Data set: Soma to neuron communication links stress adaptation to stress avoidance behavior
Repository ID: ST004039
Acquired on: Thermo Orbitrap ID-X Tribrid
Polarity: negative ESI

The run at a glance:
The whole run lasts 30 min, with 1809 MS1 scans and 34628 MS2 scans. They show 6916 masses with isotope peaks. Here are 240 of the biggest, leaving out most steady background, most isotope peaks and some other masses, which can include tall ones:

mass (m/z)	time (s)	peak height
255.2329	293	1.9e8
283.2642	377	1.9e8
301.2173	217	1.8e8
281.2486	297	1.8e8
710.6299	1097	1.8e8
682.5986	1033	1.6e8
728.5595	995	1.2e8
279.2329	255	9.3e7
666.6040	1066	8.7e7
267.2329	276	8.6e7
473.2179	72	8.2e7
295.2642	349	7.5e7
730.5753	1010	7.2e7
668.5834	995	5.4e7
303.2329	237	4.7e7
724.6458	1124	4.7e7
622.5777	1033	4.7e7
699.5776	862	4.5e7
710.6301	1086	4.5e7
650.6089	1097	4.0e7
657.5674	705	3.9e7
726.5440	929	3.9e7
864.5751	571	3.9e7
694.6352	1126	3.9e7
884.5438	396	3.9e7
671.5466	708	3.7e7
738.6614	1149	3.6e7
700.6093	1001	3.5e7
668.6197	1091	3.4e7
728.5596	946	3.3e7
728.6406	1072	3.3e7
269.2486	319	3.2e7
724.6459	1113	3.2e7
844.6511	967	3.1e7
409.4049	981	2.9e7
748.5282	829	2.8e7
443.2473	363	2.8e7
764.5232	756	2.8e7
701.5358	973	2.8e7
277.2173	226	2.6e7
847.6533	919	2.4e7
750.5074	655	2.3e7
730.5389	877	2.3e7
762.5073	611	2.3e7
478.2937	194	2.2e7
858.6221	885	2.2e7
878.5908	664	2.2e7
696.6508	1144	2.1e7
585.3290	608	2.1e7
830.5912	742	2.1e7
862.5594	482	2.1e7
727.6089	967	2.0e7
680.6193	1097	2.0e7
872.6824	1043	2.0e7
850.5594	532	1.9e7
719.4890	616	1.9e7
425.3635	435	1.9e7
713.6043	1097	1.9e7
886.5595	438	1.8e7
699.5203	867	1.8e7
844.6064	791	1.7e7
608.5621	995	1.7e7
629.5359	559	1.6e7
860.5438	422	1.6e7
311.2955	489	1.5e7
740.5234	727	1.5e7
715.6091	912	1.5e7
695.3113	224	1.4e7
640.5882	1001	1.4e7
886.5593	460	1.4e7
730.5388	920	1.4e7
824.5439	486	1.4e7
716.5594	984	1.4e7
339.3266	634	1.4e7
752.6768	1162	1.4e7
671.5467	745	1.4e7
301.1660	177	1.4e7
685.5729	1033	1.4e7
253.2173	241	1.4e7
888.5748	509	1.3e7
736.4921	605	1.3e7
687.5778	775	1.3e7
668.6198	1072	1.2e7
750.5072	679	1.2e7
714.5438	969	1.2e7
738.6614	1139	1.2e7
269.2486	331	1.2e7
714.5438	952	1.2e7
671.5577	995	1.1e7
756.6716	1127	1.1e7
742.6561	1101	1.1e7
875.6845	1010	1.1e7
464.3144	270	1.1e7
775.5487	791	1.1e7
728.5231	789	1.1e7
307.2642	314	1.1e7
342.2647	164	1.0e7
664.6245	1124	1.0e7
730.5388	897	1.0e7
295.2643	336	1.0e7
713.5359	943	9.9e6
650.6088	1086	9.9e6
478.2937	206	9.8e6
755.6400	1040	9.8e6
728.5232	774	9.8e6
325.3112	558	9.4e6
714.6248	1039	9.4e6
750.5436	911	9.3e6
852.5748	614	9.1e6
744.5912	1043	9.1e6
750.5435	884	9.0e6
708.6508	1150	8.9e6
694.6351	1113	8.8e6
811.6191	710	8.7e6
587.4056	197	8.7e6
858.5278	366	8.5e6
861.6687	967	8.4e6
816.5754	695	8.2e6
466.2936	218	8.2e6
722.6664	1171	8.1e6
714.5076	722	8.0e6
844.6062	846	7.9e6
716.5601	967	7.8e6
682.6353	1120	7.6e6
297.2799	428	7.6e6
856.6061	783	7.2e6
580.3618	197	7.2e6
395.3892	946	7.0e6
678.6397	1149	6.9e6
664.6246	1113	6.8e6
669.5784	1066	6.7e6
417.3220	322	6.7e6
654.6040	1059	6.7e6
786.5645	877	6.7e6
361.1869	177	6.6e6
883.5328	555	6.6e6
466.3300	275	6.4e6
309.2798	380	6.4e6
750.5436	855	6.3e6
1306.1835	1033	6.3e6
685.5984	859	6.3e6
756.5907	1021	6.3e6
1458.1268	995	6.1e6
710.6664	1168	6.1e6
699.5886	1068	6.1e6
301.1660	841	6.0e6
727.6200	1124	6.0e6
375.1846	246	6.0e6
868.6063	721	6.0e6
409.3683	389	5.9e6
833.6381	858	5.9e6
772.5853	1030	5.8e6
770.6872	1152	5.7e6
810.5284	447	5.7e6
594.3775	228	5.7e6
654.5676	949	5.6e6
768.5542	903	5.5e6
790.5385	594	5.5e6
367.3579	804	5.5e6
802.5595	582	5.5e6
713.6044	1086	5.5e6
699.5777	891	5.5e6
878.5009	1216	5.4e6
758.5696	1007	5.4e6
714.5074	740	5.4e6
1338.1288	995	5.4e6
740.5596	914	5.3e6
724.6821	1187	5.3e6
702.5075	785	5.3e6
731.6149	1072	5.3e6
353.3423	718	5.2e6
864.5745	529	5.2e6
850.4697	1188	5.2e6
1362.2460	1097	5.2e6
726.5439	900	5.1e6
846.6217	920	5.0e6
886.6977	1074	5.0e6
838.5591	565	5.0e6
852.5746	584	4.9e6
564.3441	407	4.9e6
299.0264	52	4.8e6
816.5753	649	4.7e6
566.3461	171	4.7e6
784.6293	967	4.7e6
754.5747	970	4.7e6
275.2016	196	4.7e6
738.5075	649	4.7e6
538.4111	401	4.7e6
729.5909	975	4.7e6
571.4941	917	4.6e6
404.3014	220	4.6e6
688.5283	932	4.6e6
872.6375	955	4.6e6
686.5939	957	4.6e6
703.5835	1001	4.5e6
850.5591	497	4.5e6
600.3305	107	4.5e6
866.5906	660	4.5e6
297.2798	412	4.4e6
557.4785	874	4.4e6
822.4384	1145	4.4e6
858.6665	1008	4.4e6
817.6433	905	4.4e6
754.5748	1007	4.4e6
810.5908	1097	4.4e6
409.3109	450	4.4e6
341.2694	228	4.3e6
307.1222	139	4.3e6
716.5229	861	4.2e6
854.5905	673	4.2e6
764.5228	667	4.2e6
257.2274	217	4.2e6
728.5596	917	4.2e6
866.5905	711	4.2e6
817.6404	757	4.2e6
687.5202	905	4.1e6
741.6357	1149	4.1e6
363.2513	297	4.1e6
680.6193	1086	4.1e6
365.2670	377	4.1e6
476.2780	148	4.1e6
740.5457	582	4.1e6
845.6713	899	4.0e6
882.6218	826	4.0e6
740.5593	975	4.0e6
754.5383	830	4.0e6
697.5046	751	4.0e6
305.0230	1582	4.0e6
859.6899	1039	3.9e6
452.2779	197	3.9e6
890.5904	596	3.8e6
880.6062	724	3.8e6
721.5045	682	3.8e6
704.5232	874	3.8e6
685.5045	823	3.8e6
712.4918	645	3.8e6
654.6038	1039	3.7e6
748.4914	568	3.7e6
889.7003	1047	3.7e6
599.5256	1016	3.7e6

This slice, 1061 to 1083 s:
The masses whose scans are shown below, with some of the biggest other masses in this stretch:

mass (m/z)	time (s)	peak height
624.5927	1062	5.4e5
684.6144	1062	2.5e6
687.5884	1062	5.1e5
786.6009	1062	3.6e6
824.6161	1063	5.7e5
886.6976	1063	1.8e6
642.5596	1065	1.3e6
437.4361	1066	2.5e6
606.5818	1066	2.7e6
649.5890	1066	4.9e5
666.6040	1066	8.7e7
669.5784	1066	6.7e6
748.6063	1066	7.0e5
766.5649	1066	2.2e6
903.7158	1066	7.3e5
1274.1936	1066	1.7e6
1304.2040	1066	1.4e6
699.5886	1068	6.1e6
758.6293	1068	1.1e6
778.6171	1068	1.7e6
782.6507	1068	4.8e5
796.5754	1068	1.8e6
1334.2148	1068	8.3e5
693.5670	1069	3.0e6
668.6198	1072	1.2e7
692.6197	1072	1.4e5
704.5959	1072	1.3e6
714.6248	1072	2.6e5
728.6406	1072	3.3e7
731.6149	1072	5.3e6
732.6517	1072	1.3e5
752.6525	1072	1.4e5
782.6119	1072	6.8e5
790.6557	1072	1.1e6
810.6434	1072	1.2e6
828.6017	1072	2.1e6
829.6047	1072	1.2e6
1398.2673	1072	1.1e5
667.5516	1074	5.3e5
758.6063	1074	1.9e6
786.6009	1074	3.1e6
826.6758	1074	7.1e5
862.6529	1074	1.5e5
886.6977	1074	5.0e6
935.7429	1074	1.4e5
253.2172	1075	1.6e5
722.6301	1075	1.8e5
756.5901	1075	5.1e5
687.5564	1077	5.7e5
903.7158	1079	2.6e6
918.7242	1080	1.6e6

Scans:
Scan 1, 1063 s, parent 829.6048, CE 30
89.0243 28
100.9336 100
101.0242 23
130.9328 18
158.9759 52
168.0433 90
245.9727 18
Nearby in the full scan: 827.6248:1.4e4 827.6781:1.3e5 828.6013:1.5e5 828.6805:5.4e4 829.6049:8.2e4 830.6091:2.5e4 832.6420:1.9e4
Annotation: No confident match or formula.

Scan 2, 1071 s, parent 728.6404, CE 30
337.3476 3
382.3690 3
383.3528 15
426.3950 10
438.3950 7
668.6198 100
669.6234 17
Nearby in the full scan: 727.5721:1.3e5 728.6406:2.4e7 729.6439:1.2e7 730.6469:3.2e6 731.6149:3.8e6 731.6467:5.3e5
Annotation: Assigned product ions: 668.6198 C41H82NO5-, 438.3950 C27H52NO3-, 426.3950 C26H52NO3-, 383.3528 C24H47O3-. Likely formula C41H83NO5 ([M+CH3COO]-, ion C43H86NO7-). Likely class: Sphingolipids.

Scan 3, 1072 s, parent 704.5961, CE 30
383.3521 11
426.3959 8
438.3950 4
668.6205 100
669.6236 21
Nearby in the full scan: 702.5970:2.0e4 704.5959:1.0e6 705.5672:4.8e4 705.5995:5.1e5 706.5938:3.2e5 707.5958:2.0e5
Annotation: Elutes with scan 2, and together they fit one molecule, C41H83NO5, as [M+CH3COO]- there and [M+Cl]- here. Fragment formulas: 668.6205 C41H82NO5-, 426.3959 C26H52NO3-, 383.3521 C24H47O3-. Lipid Cer 41:0;O4 (C41H83NO5, [M+Cl]-); chains and positions are not fixed.

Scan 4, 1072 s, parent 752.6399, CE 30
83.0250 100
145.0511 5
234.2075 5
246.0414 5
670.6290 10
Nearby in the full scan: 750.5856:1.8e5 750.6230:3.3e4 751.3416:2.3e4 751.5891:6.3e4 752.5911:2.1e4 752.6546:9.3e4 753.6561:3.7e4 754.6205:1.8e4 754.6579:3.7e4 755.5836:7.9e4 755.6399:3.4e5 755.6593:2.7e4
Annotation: Ion formula probably C45H86NO7-. Another ion of the same compound would help confirm this. Some main peaks are unassigned, so the spectrum may be mixed.

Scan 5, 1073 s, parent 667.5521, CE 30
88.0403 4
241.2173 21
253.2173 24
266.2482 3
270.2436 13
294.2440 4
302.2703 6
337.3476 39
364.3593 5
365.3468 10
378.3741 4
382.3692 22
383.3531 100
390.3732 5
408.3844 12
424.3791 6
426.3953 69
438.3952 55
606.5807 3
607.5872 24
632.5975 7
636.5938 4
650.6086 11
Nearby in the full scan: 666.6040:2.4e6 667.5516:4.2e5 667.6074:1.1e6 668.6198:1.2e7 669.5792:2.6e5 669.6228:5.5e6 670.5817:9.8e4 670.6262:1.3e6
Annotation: Tentative formulas, best first: C41H71N4O3-, score 0.17. The spectrum may be mixed.

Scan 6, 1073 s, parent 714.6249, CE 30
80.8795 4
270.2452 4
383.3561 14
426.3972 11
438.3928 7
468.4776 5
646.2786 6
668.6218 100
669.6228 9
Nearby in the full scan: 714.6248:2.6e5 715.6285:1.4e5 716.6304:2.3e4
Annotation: Appears at about the same time as scan 3, and together they fit one molecule, C41H83NO5, as [M+Cl]- there and [M+HCOO]- here. The ion is then C42H84NO7-.

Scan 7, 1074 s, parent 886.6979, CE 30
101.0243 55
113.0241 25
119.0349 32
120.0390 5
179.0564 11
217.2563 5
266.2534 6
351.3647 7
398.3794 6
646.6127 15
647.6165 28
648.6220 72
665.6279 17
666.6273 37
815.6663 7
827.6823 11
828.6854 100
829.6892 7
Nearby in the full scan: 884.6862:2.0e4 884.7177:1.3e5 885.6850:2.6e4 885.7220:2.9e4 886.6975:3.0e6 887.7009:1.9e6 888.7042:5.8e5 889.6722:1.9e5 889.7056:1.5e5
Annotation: Fragment formulas: 646.6127 C42H80NO3-, 119.0349 C4H7O4-, 113.0241 C5H5O3-, 101.0243 C4H5O3-. Ion formula probably C50H96NO11-.

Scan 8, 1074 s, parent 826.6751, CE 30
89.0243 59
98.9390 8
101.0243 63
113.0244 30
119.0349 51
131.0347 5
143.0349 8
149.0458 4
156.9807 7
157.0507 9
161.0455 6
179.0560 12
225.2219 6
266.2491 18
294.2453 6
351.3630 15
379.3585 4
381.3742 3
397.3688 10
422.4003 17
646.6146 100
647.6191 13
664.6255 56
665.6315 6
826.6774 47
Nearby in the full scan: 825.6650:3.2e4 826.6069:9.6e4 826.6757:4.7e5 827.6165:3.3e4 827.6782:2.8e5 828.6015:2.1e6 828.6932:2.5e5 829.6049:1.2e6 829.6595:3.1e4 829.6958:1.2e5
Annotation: Comes out with scan 7, and together they fit one molecule, C48H93NO9, as [M+CH3COO]- there and [M-H]- here. That would make the ion C48H92NO9-.

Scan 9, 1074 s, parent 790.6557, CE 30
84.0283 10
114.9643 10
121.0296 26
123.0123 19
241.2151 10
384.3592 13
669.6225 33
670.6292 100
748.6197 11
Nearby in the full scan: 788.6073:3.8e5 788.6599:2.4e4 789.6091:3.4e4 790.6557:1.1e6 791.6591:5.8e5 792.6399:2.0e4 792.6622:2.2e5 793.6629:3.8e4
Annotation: Ion formula probably C48H88NO7-. A better scan would help confirm this.

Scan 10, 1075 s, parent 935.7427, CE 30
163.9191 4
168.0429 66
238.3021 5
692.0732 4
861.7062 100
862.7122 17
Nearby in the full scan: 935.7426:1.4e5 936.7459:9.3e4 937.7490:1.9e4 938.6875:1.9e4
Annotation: Ion formula probably C51H104N2O10P-.

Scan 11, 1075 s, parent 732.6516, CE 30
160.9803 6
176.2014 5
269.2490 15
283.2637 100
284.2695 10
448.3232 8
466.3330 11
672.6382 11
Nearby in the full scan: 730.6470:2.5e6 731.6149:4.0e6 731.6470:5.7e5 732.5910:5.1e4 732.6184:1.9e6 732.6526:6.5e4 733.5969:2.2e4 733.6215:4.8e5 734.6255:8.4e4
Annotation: Tentative formulas, best first: C46H86NO5-, score 0.58. Top candidate: [M+CH3COO]- of C44H83NO3. Under C46H86NO5-: peaks explained: 283.2637 C18H35O2-, 269.2490 C17H33O2-. The spectrum may be mixed.

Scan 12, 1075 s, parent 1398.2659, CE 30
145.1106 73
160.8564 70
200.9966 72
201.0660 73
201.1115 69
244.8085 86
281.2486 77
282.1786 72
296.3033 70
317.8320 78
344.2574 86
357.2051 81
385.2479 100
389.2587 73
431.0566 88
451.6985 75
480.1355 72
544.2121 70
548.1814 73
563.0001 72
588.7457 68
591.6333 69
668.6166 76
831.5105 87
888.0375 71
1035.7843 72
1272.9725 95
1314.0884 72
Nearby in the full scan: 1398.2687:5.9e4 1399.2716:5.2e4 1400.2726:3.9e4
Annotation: Ion formula probably C84H169N2O12-. Another ion of the same compound would help confirm this. Some main peaks are unassigned, so the spectrum may be mixed.

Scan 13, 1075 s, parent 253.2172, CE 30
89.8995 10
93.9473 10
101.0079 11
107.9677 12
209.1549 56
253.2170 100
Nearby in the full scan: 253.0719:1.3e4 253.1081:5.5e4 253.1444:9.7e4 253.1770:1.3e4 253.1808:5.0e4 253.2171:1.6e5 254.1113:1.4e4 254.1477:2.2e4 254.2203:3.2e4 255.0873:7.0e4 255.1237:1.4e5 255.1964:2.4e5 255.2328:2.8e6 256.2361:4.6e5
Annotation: Ion formula probably C16H29O2-. May be an in-source fragment. The spectrum may be mixed.

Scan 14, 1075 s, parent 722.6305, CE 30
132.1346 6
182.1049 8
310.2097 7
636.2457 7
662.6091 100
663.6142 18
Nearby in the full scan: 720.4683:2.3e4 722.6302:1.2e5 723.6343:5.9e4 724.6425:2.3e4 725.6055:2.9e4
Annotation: Neutral losses: C2H4O2 to 662.6091. Tentatively the lipid Cer 42:2;O3 (C42H81NO4, [M+CH3COO]-).

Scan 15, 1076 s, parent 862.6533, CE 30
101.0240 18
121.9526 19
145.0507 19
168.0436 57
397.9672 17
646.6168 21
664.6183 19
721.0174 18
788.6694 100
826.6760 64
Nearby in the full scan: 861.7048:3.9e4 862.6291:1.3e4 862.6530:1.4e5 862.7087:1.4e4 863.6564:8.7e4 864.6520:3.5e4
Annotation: Comes out with scan 8, and together they fit one molecule, C48H93NO9, as [M-H]- there and [M+Cl]- here. Without that clue: The ion is C47H93NO10P-. A better scan would help confirm this.

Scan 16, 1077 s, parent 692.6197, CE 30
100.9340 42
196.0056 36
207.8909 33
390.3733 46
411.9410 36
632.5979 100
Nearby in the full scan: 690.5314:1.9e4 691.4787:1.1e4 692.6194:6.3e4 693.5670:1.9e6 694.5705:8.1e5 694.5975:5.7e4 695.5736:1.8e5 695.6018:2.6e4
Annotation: Neutral losses: C2H4O2 to 632.5979. Fragment formulas: 632.5979 C41H78NO3-, 390.3733 C26H48NO-. Ion formula probably C43H82NO5-.

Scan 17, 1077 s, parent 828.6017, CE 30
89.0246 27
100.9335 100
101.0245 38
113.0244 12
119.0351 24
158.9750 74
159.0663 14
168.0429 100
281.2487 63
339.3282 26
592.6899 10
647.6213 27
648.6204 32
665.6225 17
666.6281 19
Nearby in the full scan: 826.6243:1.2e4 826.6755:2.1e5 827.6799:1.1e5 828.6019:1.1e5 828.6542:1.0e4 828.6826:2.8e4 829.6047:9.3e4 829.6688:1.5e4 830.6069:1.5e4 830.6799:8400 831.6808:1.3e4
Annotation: Unassigned.

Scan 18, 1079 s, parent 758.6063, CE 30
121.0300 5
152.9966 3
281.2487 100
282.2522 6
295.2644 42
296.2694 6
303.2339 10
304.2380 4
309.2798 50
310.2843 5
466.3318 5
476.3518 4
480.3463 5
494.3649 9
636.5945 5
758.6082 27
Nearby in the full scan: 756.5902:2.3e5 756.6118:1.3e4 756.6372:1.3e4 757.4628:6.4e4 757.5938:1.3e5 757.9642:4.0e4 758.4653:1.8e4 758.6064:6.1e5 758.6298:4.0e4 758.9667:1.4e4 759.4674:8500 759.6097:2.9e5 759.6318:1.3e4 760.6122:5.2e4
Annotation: Assigned ions: 480.3463 C24H51NO6P-, 309.2798 C20H37O2-, 303.2339 C20H31O2-, 295.2644 C19H35O2-, 281.2487 C18H33O2-, 121.0300 C7H5O2-. The ion is C43H85NO7P-. Likely class: Glycerophospholipids.

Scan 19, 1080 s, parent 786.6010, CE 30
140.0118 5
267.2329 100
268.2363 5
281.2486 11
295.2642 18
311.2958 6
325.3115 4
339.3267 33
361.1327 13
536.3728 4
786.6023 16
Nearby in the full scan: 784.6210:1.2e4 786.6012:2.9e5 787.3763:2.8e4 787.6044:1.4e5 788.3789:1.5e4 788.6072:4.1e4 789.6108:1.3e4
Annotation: Assigned product ions: 339.3267 C22H43O2-, 295.2642 C19H35O2-, 281.2486 C18H33O2-, 267.2329 C17H31O2-. PE 17:1_22:0, C44H86NO8P, [M-H]-; phosphatidylethanolamine by its class-specific fragments.

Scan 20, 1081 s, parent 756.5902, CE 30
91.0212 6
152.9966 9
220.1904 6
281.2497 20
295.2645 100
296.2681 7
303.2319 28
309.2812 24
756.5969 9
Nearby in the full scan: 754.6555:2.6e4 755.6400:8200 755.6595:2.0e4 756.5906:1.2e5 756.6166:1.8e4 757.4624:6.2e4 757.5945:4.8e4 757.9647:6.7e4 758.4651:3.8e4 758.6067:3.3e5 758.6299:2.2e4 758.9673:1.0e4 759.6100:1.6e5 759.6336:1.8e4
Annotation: Fragments: 295.2645 C19H35O2-, 152.9966 C3H6O5P-. Likely formula C43H84NO7P ([M-H]-, ion C43H83NO7P-). Likely class: Glycerophospholipids.

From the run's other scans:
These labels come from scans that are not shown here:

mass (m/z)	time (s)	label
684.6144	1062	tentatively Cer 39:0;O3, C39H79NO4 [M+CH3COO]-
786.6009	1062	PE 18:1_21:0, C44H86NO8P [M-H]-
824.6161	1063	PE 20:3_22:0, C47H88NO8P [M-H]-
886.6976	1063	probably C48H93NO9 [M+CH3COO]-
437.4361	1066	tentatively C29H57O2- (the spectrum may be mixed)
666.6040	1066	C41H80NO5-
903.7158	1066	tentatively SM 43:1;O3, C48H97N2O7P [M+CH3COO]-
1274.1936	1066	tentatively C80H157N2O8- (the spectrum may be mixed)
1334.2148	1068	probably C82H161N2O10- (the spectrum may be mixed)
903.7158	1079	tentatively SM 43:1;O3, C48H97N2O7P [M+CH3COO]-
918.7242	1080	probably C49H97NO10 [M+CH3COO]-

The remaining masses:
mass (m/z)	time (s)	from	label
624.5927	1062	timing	probably [M-H]- of the molecule that gives 684.6144 (tentatively Cer 39:0;O3)
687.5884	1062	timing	probably [M+NO3]- of the molecule that gives 684.6144 (tentatively Cer 39:0;O3)
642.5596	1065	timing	probably [M+Cl]- of the molecule that gives 666.6040 (C39H77NO3)
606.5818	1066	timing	probably [M-H]- of the molecule that gives 666.6040 (C39H77NO3)
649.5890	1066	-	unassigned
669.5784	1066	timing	probably [M+NO3]- of the molecule that gives 666.6040 (C39H77NO3)
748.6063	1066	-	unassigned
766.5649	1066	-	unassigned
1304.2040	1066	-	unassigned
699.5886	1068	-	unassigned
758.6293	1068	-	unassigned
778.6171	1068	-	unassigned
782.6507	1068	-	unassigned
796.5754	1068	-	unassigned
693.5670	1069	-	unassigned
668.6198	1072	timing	probably [M-H]- of the molecule that gives 704.5959 (Cer 41:0;O4)
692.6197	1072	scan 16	tentatively C43H82NO5-
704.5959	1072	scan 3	Cer 41:0;O4, C41H83NO5 [M+Cl]-
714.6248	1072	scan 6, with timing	probably [M+HCOO]- of the molecule that gives 704.5959 (Cer 41:0;O4)
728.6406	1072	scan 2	probably C41H83NO5 [M+CH3COO]-
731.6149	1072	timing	probably [M+NO3]- of the molecule that gives 704.5959 (Cer 41:0;O4)
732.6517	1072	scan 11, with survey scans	probably an isotope peak of 728.6406
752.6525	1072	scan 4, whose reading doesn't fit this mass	unassigned
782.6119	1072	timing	probably [M+CF3COO]- of the molecule that gives 704.5959 (Cer 41:0;O4)
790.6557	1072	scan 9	tentatively C48H88NO7-
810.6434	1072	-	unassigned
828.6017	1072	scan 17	unassigned
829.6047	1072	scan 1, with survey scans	probably an isotope peak of 828.6017
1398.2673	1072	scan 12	tentatively C84H169N2O12- (the spectrum may be mixed)
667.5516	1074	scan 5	unassigned
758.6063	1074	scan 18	C43H85NO7P-
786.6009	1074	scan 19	PE 17:1_22:0, C44H86NO8P [M-H]-
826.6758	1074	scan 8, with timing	probably [M-H]- of the molecule that gives 886.6977 (tentatively C48H93NO9)
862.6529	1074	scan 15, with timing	probably C47H93NO10P-, though it may just be [M+Cl]- of the molecule that gives 826.6758 (C48H93NO9)
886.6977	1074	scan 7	tentatively C50H96NO11-, which with 826.6758 fits [M+CH3COO]- of C48H93NO9
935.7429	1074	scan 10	tentatively C51H104N2O10P-
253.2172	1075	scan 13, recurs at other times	tentatively C16H29O2- (the spectrum may be mixed) (perhaps background, or a peak's tail)
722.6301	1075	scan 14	tentatively Cer 42:2;O3, C42H81NO4 [M+CH3COO]-
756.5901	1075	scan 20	probably C43H84NO7P [M-H]-
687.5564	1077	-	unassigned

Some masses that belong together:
- At 1062 s, 3 masses probably come from one molecule, tentatively Cer 39:0;O3 (C39H79NO4): 684.6144 [M+CH3COO]-, 624.5927 [M-H]- and 687.5884 [M+NO3]-.
- At 1066 s, 4 masses probably come from one molecule, C39H77NO3: 666.6040 [M+CH3COO]-, 606.5818 [M-H]-, 642.5596 [M+Cl]- and 669.5784 [M+NO3]-.
- At 1072 s, 5 masses probably come from one molecule, Cer 41:0;O4 (C41H83NO5): 704.5959 [M+Cl]-, 668.6198 [M-H]-, 714.6248 [M+HCOO]-, 731.6149 [M+NO3]- and 782.6119 [M+CF3COO]-.
- At 1074 s, 2 masses probably come from one molecule, C48H93NO9: 886.6977 [M+CH3COO]- and 826.6758 [M-H]-.